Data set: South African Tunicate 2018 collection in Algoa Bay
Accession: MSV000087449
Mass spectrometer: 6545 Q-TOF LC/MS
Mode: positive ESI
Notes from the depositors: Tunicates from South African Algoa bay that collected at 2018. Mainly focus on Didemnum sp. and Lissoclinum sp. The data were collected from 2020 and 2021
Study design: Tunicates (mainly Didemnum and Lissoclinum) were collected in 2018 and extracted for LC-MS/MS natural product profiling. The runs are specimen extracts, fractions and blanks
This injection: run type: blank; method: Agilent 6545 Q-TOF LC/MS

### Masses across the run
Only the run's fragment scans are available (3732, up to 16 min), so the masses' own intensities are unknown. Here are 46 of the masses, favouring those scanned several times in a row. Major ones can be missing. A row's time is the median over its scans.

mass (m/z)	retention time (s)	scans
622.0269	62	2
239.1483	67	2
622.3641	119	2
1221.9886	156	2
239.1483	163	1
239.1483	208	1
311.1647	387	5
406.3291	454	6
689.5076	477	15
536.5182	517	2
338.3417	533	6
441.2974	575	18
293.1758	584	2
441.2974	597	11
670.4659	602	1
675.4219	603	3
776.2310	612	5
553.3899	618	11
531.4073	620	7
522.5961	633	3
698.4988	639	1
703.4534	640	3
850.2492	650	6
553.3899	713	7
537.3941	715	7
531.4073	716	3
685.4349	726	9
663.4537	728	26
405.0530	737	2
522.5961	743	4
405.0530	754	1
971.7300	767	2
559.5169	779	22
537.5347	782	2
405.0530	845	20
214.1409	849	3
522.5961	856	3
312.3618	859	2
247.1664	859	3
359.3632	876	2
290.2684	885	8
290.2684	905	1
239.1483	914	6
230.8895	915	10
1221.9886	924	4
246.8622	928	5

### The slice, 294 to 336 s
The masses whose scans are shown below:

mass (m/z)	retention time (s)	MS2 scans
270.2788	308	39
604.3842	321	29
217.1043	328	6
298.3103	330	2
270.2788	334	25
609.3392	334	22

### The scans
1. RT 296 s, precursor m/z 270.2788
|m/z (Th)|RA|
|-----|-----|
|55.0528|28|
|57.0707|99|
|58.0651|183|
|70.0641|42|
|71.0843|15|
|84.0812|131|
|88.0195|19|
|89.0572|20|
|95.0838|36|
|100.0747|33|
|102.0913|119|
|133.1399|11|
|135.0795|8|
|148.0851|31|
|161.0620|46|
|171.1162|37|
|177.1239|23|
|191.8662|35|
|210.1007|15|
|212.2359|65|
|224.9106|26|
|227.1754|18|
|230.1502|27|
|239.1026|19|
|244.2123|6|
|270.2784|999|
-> Likely formula C17H35NO ([M+H]+, ion C17H36NO+). Confidence 0.82.
Peak formulas, by exact mass: 57.0707 = C4H9+ | 58.0651 = C3H8N+ | 84.0812 = C5H10N+ | 100.0747 = C5H10NO+ | 102.0913 = C5H12NO+ | 270.2784 = C17H36NO+ precursor

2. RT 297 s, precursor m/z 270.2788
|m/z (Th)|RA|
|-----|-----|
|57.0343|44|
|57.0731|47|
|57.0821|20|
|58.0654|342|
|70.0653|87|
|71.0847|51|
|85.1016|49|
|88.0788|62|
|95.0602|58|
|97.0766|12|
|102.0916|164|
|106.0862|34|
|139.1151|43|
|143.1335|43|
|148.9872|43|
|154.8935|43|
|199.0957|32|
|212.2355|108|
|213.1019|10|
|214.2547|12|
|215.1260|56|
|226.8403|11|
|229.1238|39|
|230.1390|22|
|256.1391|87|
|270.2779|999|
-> Likely formula C17H35NO ([M+H]+, ion C17H36NO+). Confidence 0.83.
Peak formulas, by exact mass: 57.0343 = C3H5O+ | 58.0654 = C3H8N+ | 70.0653 = C4H8N+ | 71.0847 = C5H11+ | 85.1016 = C6H13+ | 102.0916 = C5H12NO+ | 270.2779 = C17H36NO+ precursor
Possible structures for C17H35NO [M+H]+ (probability): 10% 4-tridecylmorpholine, CCCCCCCCCCCCCN1CCOCC1 | 6% 4-(10-methyldodecyl)morpholine, CCC(C)CCCCCCCCCN1CCOCC1 | 5% 4-(11-methyldodecyl)morpholine, CC(C)CCCCCCCCCCN1CCOCC1 | 79% none of these

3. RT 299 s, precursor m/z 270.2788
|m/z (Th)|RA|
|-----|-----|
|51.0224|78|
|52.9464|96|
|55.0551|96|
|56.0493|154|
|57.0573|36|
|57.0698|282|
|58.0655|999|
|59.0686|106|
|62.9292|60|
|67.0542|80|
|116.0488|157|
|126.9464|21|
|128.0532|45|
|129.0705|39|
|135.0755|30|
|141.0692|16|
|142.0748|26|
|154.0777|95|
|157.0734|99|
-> Tentative composition C17H36NO+. Confidence 0.79.
Peak formulas, by exact mass: 51.0224 = C4H3+ | 55.0551 = C4H7+ | 56.0493 = C3H6N+ | 57.0698 = C4H9+ | 58.0655 = C3H8N+ | 67.0542 = C5H7+

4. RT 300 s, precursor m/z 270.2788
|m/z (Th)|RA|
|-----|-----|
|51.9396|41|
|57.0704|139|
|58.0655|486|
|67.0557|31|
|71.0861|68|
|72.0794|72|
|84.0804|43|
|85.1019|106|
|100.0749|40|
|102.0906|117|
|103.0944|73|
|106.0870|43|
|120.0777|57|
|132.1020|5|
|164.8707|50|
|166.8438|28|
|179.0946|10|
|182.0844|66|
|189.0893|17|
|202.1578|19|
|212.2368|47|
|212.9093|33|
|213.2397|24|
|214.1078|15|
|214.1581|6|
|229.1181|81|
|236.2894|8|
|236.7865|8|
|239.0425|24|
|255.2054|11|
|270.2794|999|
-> Likely formula C17H35NO ([M+H]+, ion C17H36NO+). This scan alone may not settle the call. Confidence 0.85.
Peak formulas, by exact mass: 57.0704 = C4H9+ | 58.0655 = C3H8N+ | 71.0861 = C5H11+ | 84.0804 = C5H10N+ | 85.1019 = C6H13+ | 100.0749 = C5H10NO+ | 102.0906 = C5H12NO+ | 212.2368 = C14H30N+ (C3H6O lost) | 270.2794 = C17H36NO+ precursor
Possible structures for C17H35NO [M+H]+ (probability): 31% 4-tridecylmorpholine, CCCCCCCCCCCCCN1CCOCC1 | 69% none of these

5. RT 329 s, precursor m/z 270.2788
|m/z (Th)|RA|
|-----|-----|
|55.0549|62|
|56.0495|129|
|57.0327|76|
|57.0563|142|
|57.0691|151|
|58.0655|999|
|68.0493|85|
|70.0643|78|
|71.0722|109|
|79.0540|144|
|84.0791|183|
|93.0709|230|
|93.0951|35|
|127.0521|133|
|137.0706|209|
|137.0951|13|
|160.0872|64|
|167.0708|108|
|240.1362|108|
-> Tentative composition C17H36NO+. Confidence 0.55.
Peak formulas, by exact mass: 55.0549 = C4H7+ | 56.0495 = C3H6N+ | 57.0327 = C3H5O+ | 57.0691 = C4H9+ | 58.0655 = C3H8N+ | 68.0493 = C4H6N+ | 70.0643 = C4H8N+ | 79.0540 = C6H7+

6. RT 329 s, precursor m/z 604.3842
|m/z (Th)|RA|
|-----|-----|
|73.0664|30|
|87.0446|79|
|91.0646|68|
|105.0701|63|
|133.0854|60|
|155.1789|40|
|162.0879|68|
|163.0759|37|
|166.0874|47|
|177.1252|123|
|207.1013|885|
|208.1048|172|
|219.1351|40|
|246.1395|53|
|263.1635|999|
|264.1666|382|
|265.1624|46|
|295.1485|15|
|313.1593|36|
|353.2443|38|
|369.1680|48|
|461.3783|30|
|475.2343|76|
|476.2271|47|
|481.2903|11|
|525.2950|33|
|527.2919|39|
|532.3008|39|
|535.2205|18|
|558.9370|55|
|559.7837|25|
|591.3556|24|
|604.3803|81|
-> [M+NH4]+ of C34H50O8, probably Cc1cc(CCC(=O)OCCOCCOCCOC(=O)CCc2cc(C)c(O)c(C(C)(C)C)c2)cc(C(C)(C)C)c1O. Confidence 0.72. Likely class: Benzene and substituted derivatives.
Peak formulas, by exact mass: 87.0446 = C4H7O2+ | 105.0701 = C8H9+ | 155.1789 = C11H23+ | 207.1013 = C12H15O3+ | 263.1635 = C16H23O3+ (piece *CCOC(=O)CCc1cc(C)c(O)c(C(C)(C)C)c1) | 475.2343 = C26H35O8+ | 476.2271 = C25H34NO8+ | 604.3803 = C34H54NO8+ precursor
Possible structures for C34H50O8 [M+NH4]+ (probability): 72% Cc1cc(CCC(=O)OCCOCCOCCOC(=O)CCc2cc(C)c(O)c(C(C)(C)C)c2)cc(C(C)(C)C)c1O | 5% Cc1cc(O)c(C(C)(C)C)cc1CCC(=O)OCCOCCOCCOC(=O)CCc1cc(C(C)(C)C)c(O)cc1C | 23% none of these

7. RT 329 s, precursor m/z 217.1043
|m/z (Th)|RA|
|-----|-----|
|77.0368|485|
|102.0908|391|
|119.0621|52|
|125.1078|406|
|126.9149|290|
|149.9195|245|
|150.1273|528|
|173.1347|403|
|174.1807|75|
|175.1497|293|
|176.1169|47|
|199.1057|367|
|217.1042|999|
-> Not annotated.

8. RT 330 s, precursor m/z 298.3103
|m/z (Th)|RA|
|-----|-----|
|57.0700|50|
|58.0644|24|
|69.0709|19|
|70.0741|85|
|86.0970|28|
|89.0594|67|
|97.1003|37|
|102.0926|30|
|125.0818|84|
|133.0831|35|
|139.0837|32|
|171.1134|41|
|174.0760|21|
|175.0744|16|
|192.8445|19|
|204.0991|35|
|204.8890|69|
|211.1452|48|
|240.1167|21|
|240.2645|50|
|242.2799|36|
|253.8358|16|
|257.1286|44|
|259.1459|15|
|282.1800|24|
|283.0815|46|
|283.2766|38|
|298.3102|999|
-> Tentative composition C19H40NO+.

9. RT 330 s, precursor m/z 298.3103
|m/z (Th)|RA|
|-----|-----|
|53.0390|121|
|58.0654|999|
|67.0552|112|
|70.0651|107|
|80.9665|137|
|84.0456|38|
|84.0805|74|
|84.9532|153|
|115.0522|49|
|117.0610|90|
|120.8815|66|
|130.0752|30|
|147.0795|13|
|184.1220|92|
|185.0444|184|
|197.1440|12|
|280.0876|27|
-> Likely formula C19H39NO ([M+H]+, ion C19H40NO+). Confidence 0.77.
Peak formulas, by exact mass: 53.0390 = C4H5+ | 58.0654 = C3H8N+ | 70.0651 = C4H8N+ | 84.0805 = C5H10N+
Possible structures for C19H39NO [M+H]+ (probability): 11% Tridemorph, CCCCCCCCCCCCCN1CC(C)OC(C)C1 | 3% 4-decoxy-2,2,6,6-tetramethylpiperidine, CCCCCCCCCCOC1CC(C)(C)NC(C)(C)C1 | 3% 2,2,6,6-tetramethyl-4-(4-methylnonan-4-yloxy)piperidine, CCCCCC(C)(CCC)OC1CC(C)(C)NC(C)(C)C1 | 83% none of these

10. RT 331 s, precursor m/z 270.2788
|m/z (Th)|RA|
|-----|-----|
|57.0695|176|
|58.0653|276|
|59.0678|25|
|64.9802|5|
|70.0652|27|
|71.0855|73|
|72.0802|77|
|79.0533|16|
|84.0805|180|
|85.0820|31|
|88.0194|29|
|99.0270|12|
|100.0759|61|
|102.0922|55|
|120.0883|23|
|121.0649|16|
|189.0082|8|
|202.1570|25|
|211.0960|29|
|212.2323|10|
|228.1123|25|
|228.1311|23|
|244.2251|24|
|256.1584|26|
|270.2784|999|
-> Likely formula C17H36NO ([M]+, ion C17H36NO+). Confidence 0.86.
Peak formulas, by exact mass: 57.0695 = C4H9+ | 58.0653 = C3H8N+ | 70.0652 = C4H8N+ | 71.0855 = C5H11+ | 72.0802 = C4H10N+ | 79.0533 = C6H7+ | 84.0805 = C5H10N+ | 100.0759 = C5H10NO+ | 102.0922 = C5H12NO+ | 270.2784 = C17H36NO+ precursor
Possible structures for C17H36NO [M]+ (probability): 27% dodecyl-[(E)-3-hydroxyprop-1-enyl]-dimethylazanium, CCCCCCCCCCCC[N+](C)(C)C=CCO | 10% dodecyl-dimethyl-(oxiran-2-ylmethyl)azanium, CCCCCCCCCCCC[N+](C)(C)CC1CO1 | 4% dodecyl-dimethyl-(2-oxopropyl)azanium, CCCCCCCCCCCC[N+](C)(C)CC(C)=O | 59% none of these

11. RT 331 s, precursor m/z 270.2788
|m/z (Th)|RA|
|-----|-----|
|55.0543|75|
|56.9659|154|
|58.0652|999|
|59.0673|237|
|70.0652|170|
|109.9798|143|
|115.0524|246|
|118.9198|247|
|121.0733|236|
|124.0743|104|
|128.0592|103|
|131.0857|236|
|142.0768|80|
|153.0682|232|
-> Tentative composition C17H36NO+. Much of the strong signal is not assigned to this ion.

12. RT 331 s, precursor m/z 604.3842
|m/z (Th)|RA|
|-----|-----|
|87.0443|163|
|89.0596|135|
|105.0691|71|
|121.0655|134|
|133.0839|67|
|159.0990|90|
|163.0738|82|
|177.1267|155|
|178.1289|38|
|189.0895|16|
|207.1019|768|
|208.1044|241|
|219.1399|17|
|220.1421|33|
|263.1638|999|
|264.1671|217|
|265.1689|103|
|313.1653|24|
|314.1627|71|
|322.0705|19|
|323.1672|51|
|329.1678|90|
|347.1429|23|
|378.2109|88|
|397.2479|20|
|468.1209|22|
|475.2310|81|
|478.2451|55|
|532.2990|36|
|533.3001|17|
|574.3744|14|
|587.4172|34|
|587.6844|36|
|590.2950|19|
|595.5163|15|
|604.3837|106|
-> [M+NH4]+ of C34H50O8, probably Cc1cc(CCC(=O)OCCOCCOCCOC(=O)CCc2cc(C)c(O)c(C(C)(C)C)c2)cc(C(C)(C)C)c1O. Confidence 0.71. Likely class: Benzene and substituted derivatives.
Peak formulas, by exact mass: 87.0443 = C4H7O2+ | 105.0691 = C8H9+ | 121.0655 = C8H9O+ | 177.1267 = C12H17O+ (piece *Cc1cc(C)c(O)c(C(C)(C)C)c1) | 207.1019 = C12H15O3+ | 263.1638 = C16H23O3+ (piece *CCOC(=O)CCc1cc(C)c(O)c(C(C)(C)C)c1) | 378.2109 = C17H32NO8+ | 475.2310 = C26H35O8+ | 478.2451 = C25H36NO8+ | 604.3837 = C34H54NO8+ precursor
Possible structures for C34H50O8 [M+NH4]+ (probability): 71% Cc1cc(CCC(=O)OCCOCCOCCOC(=O)CCc2cc(C)c(O)c(C(C)(C)C)c2)cc(C(C)(C)C)c1O | 5% Cc1cc(O)c(C(C)(C)C)cc1CCC(=O)OCCOCCOCCOC(=O)CCc1cc(C(C)(C)C)c(O)cc1C | 24% none of these

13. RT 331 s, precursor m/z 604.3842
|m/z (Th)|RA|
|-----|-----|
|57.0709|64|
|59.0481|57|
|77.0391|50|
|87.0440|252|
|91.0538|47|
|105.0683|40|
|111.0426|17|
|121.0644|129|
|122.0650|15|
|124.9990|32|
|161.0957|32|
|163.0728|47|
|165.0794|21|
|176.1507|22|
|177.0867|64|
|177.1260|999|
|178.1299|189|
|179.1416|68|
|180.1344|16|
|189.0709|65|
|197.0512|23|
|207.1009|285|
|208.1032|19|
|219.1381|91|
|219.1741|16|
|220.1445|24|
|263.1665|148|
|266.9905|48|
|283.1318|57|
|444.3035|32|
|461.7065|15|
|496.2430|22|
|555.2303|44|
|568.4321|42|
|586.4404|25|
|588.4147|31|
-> Composition C34H54NO8+; not identified further. This scan alone may not settle the call.

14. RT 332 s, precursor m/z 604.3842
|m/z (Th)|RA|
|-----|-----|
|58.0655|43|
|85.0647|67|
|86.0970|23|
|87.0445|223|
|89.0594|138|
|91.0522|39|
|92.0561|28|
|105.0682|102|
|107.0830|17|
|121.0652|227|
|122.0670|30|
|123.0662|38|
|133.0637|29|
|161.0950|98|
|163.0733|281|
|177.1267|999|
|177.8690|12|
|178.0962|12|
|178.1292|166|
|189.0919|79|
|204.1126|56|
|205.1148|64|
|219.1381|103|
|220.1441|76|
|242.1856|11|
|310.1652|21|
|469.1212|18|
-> Tentatively Cc1cc(CCC(=O)OCCOCCOCCOC(=O)CCc2cc(C)c(O)c(C(C)(C)C)c2)cc(C(C)(C)C)c1O (C34H50O8, [M+NH4]+). Confidence 0.70. Likely class: Benzene and substituted derivatives.
Peak formulas, by exact mass: 85.0647 = C5H9O+ | 87.0445 = C4H7O2+ | 121.0652 = C8H9O+ | 177.1267 = C12H17O+ | 189.0919 = C12H13O2+ | 219.1381 = C14H19O2+
Possible structures for C34H50O8 [M+NH4]+ (probability): 70% Cc1cc(CCC(=O)OCCOCCOCCOC(=O)CCc2cc(C)c(O)c(C(C)(C)C)c2)cc(C(C)(C)C)c1O | 3% Cc1cc(CCC(=O)OCCOCCOCCOC(=O)CCc2cc(C)c(O)c(C(C)(C)C)c2)cc(CC(C)C)c1O | 27% none of these

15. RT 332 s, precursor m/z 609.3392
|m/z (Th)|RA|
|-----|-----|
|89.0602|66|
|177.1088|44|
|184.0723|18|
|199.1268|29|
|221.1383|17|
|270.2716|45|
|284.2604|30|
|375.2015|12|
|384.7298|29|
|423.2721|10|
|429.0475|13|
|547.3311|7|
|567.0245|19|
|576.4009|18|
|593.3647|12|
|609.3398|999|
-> Tentative composition C34H50NaO8+. This scan alone may not settle the call.

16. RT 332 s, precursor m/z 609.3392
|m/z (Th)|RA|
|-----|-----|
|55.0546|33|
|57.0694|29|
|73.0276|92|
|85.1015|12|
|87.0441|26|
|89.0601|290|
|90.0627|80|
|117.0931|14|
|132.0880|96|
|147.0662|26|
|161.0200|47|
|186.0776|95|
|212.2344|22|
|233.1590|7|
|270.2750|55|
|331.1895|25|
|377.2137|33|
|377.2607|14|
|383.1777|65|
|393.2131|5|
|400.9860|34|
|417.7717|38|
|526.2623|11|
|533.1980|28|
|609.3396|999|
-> Tentatively Cc1cc(CCC(=O)OCCOCCOCCOC(=O)CCc2cc(C)c(O)c(C(C)(C)C)c2)cc(C(C)(C)C)c1O (C34H50O8, [M+Na]+). Confidence 0.69. Likely class: Benzene and substituted derivatives. Another ion of the same compound would help confirm this.
Peak formulas, by exact mass: 55.0546 = C4H7+ | 57.0694 = C4H9+ | 73.0276 = C3H5O2+ | 87.0441 = C4H7O2+ | 161.0200 = C7H6NaO3+ | 377.2137 = C16H34NaO8+ | 609.3396 = C34H50NaO8+ precursor

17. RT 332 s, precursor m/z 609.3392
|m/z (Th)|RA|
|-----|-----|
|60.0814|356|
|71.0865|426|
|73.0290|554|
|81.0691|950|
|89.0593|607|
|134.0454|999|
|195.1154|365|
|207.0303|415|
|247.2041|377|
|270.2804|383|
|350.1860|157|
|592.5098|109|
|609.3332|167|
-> Tentative composition C34H50NaO8+. This scan alone may not settle the call. Confidence 0.81.
Peak formulas, by exact mass: 73.0290 = C3H5O2+ | 81.0691 = C6H9+ | 609.3332 = C34H50NaO8+ precursor

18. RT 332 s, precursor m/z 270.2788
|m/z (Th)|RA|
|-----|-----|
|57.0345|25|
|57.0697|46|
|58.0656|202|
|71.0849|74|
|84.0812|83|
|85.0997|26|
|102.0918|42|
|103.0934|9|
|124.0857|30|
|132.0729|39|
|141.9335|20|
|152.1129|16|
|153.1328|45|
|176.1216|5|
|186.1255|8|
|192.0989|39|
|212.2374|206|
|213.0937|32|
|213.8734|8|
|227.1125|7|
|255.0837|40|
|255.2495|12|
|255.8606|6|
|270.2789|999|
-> Composition C17H36NO+; not identified further. This scan alone may not settle the call. Confidence 0.92.
Peak formulas, by exact mass: 57.0697 = C4H9+ | 58.0656 = C3H8N+ | 71.0849 = C5H11+ | 84.0812 = C5H10N+ | 102.0918 = C5H12NO+ | 212.2374 = C14H30N+ (C3H6O lost) | 270.2789 = C17H36NO+ precursor

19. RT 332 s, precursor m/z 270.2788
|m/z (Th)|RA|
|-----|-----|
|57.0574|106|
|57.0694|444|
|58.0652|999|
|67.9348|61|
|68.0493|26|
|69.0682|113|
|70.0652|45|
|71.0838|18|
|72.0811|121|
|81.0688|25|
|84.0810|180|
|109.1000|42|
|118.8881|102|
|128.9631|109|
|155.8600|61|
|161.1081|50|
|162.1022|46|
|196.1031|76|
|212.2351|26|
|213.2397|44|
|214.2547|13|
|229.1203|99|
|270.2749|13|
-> Likely formula C17H35NO ([M+H]+, ion C17H36NO+). This scan alone may not settle the call. Confidence 0.81.
Peak formulas, by exact mass: 57.0694 = C4H9+ | 58.0652 = C3H8N+ | 70.0652 = C4H8N+ | 72.0811 = C4H10N+ | 84.0810 = C5H10N+
Possible structures for C17H35NO [M+H]+ (probability): 7% 4-tridecylmorpholine, CCCCCCCCCCCCCN1CCOCC1 | 5% 4-(10-methyldodecyl)morpholine, CCC(C)CCCCCCCCCN1CCOCC1 | 88% none of these

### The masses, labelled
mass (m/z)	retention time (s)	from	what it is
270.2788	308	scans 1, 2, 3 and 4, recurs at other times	probably C17H35NO [M+H]+ (perhaps background, or a peak's tail)
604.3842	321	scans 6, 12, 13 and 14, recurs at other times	likely Cc1cc(CCC(=O)OCCOCCOCCOC(=O)CCc2cc(C)c(O)c(C(C)(C)C)c2)cc(C(C)(C)C)c1O, C34H50O8 [M+NH4]+, usually a lab contaminant (perhaps background, or a peak's tail)
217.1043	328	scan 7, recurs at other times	no label (perhaps background, or a peak's tail)
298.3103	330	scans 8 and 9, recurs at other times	probably C19H39NO [M+H]+ (perhaps background, or a peak's tail)
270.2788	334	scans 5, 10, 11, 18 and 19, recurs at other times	probably C17H36NO [M]+ (perhaps background, or a peak's tail)
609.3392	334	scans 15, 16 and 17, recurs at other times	tentatively Cc1cc(CCC(=O)OCCOCCOCCOC(=O)CCc2cc(C)c(O)c(C(C)(C)C)c2)cc(C(C)(C)C)c1O, C34H50O8 [M+Na]+, usually a lab contaminant (perhaps background, or a peak's tail)